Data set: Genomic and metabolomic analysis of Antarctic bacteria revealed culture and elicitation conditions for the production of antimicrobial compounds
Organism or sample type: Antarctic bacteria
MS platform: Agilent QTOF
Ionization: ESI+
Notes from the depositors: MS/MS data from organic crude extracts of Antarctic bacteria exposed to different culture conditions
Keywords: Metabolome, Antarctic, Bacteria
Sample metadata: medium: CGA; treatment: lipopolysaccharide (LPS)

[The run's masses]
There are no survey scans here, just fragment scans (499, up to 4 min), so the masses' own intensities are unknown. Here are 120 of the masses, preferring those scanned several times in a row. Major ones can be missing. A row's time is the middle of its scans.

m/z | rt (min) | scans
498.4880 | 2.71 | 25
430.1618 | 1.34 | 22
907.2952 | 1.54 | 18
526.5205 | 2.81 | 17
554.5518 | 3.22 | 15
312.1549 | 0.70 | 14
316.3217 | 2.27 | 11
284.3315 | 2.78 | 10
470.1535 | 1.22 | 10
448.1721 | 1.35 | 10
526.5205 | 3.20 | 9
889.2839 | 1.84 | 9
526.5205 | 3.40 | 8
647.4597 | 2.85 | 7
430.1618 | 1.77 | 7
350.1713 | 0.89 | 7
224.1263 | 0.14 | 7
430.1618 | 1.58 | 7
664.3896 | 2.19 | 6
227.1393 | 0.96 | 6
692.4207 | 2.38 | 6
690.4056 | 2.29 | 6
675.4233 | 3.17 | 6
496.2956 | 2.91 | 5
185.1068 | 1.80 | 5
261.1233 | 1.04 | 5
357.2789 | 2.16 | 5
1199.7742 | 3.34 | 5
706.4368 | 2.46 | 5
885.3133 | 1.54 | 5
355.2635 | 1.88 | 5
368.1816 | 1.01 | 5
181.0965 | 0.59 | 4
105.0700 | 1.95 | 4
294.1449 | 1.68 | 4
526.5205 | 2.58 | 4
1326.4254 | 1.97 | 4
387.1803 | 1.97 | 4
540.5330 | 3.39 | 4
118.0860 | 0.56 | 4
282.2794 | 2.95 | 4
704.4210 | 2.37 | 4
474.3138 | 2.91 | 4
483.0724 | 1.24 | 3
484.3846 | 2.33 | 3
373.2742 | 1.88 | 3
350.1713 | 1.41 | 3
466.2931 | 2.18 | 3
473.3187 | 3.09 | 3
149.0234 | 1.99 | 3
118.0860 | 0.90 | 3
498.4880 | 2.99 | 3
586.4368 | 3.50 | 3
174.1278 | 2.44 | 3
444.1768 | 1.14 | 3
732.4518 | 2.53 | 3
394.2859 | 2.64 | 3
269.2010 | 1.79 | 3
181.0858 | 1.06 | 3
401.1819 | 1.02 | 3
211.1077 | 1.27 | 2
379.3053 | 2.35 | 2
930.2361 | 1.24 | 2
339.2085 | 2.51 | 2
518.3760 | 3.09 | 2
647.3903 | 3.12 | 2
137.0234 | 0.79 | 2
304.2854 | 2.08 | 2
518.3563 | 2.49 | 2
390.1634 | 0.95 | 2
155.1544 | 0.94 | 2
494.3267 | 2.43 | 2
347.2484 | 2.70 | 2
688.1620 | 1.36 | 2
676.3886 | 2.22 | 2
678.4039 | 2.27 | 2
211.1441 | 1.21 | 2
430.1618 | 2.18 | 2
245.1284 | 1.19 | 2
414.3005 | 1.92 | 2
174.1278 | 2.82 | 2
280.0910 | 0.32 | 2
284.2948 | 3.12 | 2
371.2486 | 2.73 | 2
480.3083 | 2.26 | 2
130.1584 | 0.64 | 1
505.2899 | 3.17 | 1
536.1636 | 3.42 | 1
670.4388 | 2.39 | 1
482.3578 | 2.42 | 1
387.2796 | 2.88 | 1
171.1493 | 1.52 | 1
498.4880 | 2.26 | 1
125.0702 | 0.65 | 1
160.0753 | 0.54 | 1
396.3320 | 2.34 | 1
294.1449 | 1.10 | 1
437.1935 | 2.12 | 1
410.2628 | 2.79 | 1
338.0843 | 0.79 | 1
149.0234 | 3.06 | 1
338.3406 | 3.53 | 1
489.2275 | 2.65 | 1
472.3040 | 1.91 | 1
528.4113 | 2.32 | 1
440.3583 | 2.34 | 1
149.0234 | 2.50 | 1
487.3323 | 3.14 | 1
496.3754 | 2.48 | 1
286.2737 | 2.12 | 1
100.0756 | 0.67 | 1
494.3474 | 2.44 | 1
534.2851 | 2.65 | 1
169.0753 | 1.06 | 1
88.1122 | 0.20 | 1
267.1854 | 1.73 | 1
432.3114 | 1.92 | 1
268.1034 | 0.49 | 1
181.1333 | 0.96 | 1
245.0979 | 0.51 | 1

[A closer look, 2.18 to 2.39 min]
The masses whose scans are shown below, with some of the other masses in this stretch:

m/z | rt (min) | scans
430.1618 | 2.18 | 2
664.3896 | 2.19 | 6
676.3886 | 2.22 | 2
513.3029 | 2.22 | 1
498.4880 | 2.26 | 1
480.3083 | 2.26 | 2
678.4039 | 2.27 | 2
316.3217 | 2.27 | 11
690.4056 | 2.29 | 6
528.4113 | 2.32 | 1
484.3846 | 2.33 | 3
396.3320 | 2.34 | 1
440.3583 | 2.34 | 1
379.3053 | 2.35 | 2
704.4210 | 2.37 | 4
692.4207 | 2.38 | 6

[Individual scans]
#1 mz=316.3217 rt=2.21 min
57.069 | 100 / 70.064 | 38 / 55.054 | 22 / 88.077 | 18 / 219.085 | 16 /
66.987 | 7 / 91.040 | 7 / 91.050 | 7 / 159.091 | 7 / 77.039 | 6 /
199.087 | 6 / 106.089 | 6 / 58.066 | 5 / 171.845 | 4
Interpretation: The ion is C19H42NO2+.
Peak assignments:
  57.069: C4H9+
  55.054: C4H7+

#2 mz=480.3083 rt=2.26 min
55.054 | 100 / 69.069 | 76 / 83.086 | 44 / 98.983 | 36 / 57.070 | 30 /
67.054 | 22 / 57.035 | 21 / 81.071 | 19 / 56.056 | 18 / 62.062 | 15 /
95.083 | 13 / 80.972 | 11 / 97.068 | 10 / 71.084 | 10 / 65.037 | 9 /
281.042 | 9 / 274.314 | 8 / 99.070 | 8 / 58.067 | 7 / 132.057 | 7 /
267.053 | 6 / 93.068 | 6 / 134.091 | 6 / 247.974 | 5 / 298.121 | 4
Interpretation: The ion is C23H47NO7P+. Likely class: Glycerophospholipids.
Peak assignments:
  98.983: H4O4P+
  93.068: C7H9+
  83.086: C6H11+
  80.972: H2O3P+
  71.084: C5H11+
  69.069: C5H9+
  67.054: C5H7+
  57.070: C4H9+
  57.035: C3H5O+
  55.054: C4H7+

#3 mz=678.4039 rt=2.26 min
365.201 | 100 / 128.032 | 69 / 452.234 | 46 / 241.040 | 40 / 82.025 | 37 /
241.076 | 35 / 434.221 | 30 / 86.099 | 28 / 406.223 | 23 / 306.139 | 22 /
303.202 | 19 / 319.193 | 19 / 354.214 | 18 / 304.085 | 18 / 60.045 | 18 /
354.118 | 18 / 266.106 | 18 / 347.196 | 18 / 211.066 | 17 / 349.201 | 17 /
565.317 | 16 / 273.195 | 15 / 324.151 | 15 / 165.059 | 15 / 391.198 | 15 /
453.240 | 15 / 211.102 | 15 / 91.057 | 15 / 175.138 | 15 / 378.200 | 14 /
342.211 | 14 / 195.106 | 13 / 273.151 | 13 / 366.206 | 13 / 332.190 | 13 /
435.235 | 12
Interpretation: C32H57N5NaO9+; most likely C32H57N5O9 as [M+Na]+. No structure assigned. This ion alone may not settle the call.
Peak assignments:
  211.102: C5H15N4O5+
  211.066: C4H11N4O6+
  82.025: C2H5NNaO+
  60.045: C2H6NO+

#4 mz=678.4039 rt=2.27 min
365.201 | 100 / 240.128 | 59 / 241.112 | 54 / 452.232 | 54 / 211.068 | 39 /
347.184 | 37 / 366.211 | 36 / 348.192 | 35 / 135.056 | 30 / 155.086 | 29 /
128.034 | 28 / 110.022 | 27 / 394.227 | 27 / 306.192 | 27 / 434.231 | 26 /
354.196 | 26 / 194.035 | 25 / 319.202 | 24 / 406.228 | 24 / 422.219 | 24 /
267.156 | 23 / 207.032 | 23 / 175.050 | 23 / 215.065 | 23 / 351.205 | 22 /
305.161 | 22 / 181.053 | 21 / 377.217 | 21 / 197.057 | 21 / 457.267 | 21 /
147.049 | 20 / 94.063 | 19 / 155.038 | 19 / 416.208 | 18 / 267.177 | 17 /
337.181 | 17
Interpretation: C32H57N5NaO9+; most likely C32H57N5O9 as [M+Na]+. No structure assigned. This ion alone may not settle the call.
Peak assignments:
  416.208: C15H31N5NaO7+
  267.177: C11H24N4NaO2+
  241.112: C6H17N4O6+
  240.128: C6H18N5O5+
  155.086: C12H11+
  135.056: C7H7N2O+
  128.034: C5H6NO3+

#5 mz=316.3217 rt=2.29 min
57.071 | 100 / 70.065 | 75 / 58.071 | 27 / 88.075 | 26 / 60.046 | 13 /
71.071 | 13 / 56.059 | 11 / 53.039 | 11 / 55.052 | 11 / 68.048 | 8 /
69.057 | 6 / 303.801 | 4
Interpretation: Tentatively 2-[2-hydroxyethyl(pentadecyl)amino]ethanol, CCCCCCCCCCCCCCCN(CCO)CCO or a related isomer (C19H41NO2, [M+H]+). Likely class: Organonitrogen compounds.
Peak assignments:
  88.075: C4H10NO+
  70.065: C4H8N+
  68.048: C4H6N+
  57.071: C4H9+
  55.052: C4H7+
  53.039: C4H5+

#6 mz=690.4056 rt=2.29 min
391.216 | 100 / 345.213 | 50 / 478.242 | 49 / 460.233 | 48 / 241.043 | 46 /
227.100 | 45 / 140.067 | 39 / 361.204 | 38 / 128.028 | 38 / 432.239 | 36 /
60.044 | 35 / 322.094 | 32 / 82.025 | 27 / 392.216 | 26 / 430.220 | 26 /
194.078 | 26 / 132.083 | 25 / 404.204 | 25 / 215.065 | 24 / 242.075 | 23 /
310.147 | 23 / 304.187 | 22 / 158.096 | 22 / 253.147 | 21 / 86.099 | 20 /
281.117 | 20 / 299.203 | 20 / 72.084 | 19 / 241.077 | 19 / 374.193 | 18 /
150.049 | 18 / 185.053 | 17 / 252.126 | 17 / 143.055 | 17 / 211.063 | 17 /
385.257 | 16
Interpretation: By mass alone: 158.096 C11H12N+, 60.044 C2H6NO+. No confident formula. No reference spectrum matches.

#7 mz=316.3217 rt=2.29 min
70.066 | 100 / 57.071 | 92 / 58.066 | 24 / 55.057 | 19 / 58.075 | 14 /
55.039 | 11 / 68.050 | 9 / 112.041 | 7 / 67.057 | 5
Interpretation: Tentatively 2-[2-hydroxyethyl(pentadecyl)amino]ethanol, CCCCCCCCCCCCCCCN(CCO)CCO or a related isomer (C19H41NO2, [M+H]+). Likely class: Organonitrogen compounds.
Peak assignments:
  70.066: C4H8N+
  68.050: C4H6N+
  58.066: C3H8N+
  57.071: C4H9+

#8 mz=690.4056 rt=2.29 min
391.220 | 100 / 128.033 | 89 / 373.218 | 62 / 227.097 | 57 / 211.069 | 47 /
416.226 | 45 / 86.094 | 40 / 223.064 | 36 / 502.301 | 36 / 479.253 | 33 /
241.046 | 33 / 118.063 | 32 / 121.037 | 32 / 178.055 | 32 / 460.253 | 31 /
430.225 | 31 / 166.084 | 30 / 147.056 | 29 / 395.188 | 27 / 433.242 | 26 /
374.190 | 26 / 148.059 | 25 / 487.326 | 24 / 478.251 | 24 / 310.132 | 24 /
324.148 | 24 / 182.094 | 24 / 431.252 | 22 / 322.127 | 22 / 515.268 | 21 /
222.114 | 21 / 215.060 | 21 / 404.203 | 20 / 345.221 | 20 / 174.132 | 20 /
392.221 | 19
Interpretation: Neutral losses: C8H13NO5 to 487.326. No confident formula. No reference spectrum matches.

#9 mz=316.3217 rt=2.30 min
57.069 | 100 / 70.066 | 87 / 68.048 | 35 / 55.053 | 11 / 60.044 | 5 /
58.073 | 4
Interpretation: Tentatively 2-[2-hydroxyethyl(pentadecyl)amino]ethanol, CCCCCCCCCCCCCCCN(CCO)CCO or a related isomer (C19H41NO2, [M+H]+). Likely class: Organonitrogen compounds.
Peak assignments:
  70.066: C4H8N+
  68.048: C4H6N+
  60.044: C2H6NO+
  57.069: C4H9+
  55.053: C4H7+

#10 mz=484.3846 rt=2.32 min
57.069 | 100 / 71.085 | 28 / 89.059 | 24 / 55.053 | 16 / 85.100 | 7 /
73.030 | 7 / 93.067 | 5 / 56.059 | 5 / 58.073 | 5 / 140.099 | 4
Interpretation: Tentatively CCCCCCCCCCOCCOCCOCCOCCOCCOCCOCCO or a related isomer (C24H50O8, [M+NH4]+). Likely class: Organooxygen compounds.
Peak assignments:
  89.059: C4H9O2+
  85.100: C6H13+
  71.085: C5H11+
  57.069: C4H9+
  55.053: C4H7+

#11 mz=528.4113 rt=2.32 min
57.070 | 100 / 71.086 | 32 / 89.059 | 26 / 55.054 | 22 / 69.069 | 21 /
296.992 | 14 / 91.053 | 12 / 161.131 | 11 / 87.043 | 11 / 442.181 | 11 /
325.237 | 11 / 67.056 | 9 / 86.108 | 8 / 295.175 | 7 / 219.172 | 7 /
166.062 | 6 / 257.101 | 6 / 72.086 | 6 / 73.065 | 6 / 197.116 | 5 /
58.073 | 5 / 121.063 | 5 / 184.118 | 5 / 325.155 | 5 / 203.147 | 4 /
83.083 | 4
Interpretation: Tentatively CCCCCCCCCCOCCOCCOCCOCCOCCOCCOCCOCCO or a related isomer (C26H54O9, [M+NH4]+). A better scan would help confirm this.
Peak assignments:
  219.172: C15H23O+
  197.116: C11H17O3+
  161.131: C12H17+
  121.063: C8H9O+
  91.053: C7H7+
  89.059: C4H9O2+
  87.043: C4H7O2+
  73.065: C4H9O+
  71.086: C5H11+
  69.069: C5H9+
  57.070: C4H9+
  55.054: C4H7+

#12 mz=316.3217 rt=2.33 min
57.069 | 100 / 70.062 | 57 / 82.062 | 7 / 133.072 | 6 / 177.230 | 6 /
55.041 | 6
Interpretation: The ion is C19H42NO2+. A better scan would help confirm this.
Peak assignments:
  57.069: C4H9+
Structure candidates for C19H38O2 [M+NH4]+, most likely first:
  0.15 FA 19:0, CCCCCCCCCCCCCCCCCCC(=O)O
  0.03 pristanate, CC(C)CCCC(C)CCCC(C)CCCC(C)C(=O)O
  0.82 not listed

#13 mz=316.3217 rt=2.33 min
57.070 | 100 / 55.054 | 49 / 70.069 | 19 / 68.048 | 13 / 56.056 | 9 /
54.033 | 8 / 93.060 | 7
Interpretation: Tentatively 2-[2-hydroxyethyl(pentadecyl)amino]ethanol, CCCCCCCCCCCCCCCN(CCO)CCO or a related isomer (C19H41NO2, [M+H]+). Likely class: Organonitrogen compounds.
Peak assignments:
  68.048: C4H6N+
  57.070: C4H9+
  55.054: C4H7+
  54.033: C3H4N+

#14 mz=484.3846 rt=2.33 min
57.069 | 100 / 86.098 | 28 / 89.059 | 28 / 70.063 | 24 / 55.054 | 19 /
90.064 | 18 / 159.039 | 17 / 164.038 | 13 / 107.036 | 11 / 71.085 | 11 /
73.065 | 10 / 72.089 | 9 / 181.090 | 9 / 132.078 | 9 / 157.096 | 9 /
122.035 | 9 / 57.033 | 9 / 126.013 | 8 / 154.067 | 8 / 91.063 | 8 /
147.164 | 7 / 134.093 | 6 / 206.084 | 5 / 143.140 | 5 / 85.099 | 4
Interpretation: C24H54NO8+; most likely C24H50O8 as [M+NH4]+. No structure assigned. Likely class: Organooxygen compounds. A better scan would help confirm this.
Peak assignments:
  89.059: C4H9O2+
  73.065: C4H9O+
  71.085: C5H11+
  57.069: C4H9+
  57.033: C3H5O+
  55.054: C4H7+
Structure candidates for C24H50O8 [M+NH4]+, most likely first:
  0.39 CCCCCCCCCCOCCOCCOCCOCCOCCOCCOCCO
  0.61 not listed

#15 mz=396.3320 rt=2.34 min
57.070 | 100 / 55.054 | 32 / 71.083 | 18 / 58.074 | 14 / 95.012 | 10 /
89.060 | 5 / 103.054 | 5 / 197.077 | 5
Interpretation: Ion formula probably C20H46NO6+.
Peak assignments:
  103.054: C8H7+
  95.012: C5H3O2+
  89.060: C4H9O2+
  57.070: C4H9+
  55.054: C4H7+
Structure candidates for C20H42O6 [M+NH4]+, most likely first:
  0.16 2-[2-[2-[2-(2-decoxyethoxy)ethoxy]ethoxy]ethoxy]ethanol, CCCCCCCCCCOCCOCCOCCOCCOCCO
  0.06 CCCCC(CC)CCCOCCOCCOCCOCCOCCO
  0.04 CCCCCCC(C)CCOCCOCCOCCOCCOCCO
  0.74 not listed

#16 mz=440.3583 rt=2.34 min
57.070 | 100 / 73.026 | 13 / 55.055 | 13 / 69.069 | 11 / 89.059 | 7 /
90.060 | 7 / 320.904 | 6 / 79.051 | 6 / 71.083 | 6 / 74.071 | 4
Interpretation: C22H50NO7+; most likely C22H46O7 as [M+NH4]+. No structure assigned. Likely class: Organooxygen compounds.
Peak assignments:
  89.059: C4H9O2+
  69.069: C5H9+
  57.070: C4H9+
  55.055: C4H7+
Structure candidates for C22H46O7 [M+NH4]+, most likely first:
  0.50 CCCCCCCCCCOCCOCCOCCOCCOCCOCCO
  0.50 not listed

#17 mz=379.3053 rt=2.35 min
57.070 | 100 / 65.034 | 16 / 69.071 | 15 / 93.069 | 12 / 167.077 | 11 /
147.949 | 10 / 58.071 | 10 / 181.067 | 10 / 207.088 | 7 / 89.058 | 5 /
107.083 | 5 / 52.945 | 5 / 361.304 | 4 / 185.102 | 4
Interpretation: Ion formula probably C20H43O6+. This ion alone may not settle the call.
Peak assignments:
  93.069: C7H9+
  89.058: C4H9O2+
  69.071: C5H9+
  57.070: C4H9+

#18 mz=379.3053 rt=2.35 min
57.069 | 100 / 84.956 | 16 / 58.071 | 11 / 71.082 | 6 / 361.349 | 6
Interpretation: Ion formula probably C20H43O6+. This ion alone may not settle the call.
Peak assignments:
  57.069: C4H9+

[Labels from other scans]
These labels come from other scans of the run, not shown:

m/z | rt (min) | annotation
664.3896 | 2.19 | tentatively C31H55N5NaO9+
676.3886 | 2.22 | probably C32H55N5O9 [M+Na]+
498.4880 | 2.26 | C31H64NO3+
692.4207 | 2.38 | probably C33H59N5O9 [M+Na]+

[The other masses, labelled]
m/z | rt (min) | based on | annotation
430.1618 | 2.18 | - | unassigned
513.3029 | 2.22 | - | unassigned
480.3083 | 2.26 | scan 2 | C23H47NO7P+
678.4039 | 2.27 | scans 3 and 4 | probably C32H57N5O9 [M+Na]+
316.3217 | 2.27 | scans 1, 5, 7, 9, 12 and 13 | tentatively 2-[2-hydroxyethyl(pentadecyl)amino]ethanol or an isomer, C19H41NO2 [M+H]+, usually a lab contaminant
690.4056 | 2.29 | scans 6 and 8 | unassigned
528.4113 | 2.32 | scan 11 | tentatively CCCCCCCCCCOCCOCCOCCOCCOCCOCCOCCOCCO or an isomer, C26H54O9 [M+NH4]+, usually a lab contaminant
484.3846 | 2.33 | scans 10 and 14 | tentatively CCCCCCCCCCOCCOCCOCCOCCOCCOCCOCCO or an isomer, C24H50O8 [M+NH4]+, usually a lab contaminant
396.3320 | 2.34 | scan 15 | tentatively C20H46NO6+
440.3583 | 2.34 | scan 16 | probably C22H46O7 [M+NH4]+
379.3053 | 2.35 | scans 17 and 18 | tentatively C20H43O6+
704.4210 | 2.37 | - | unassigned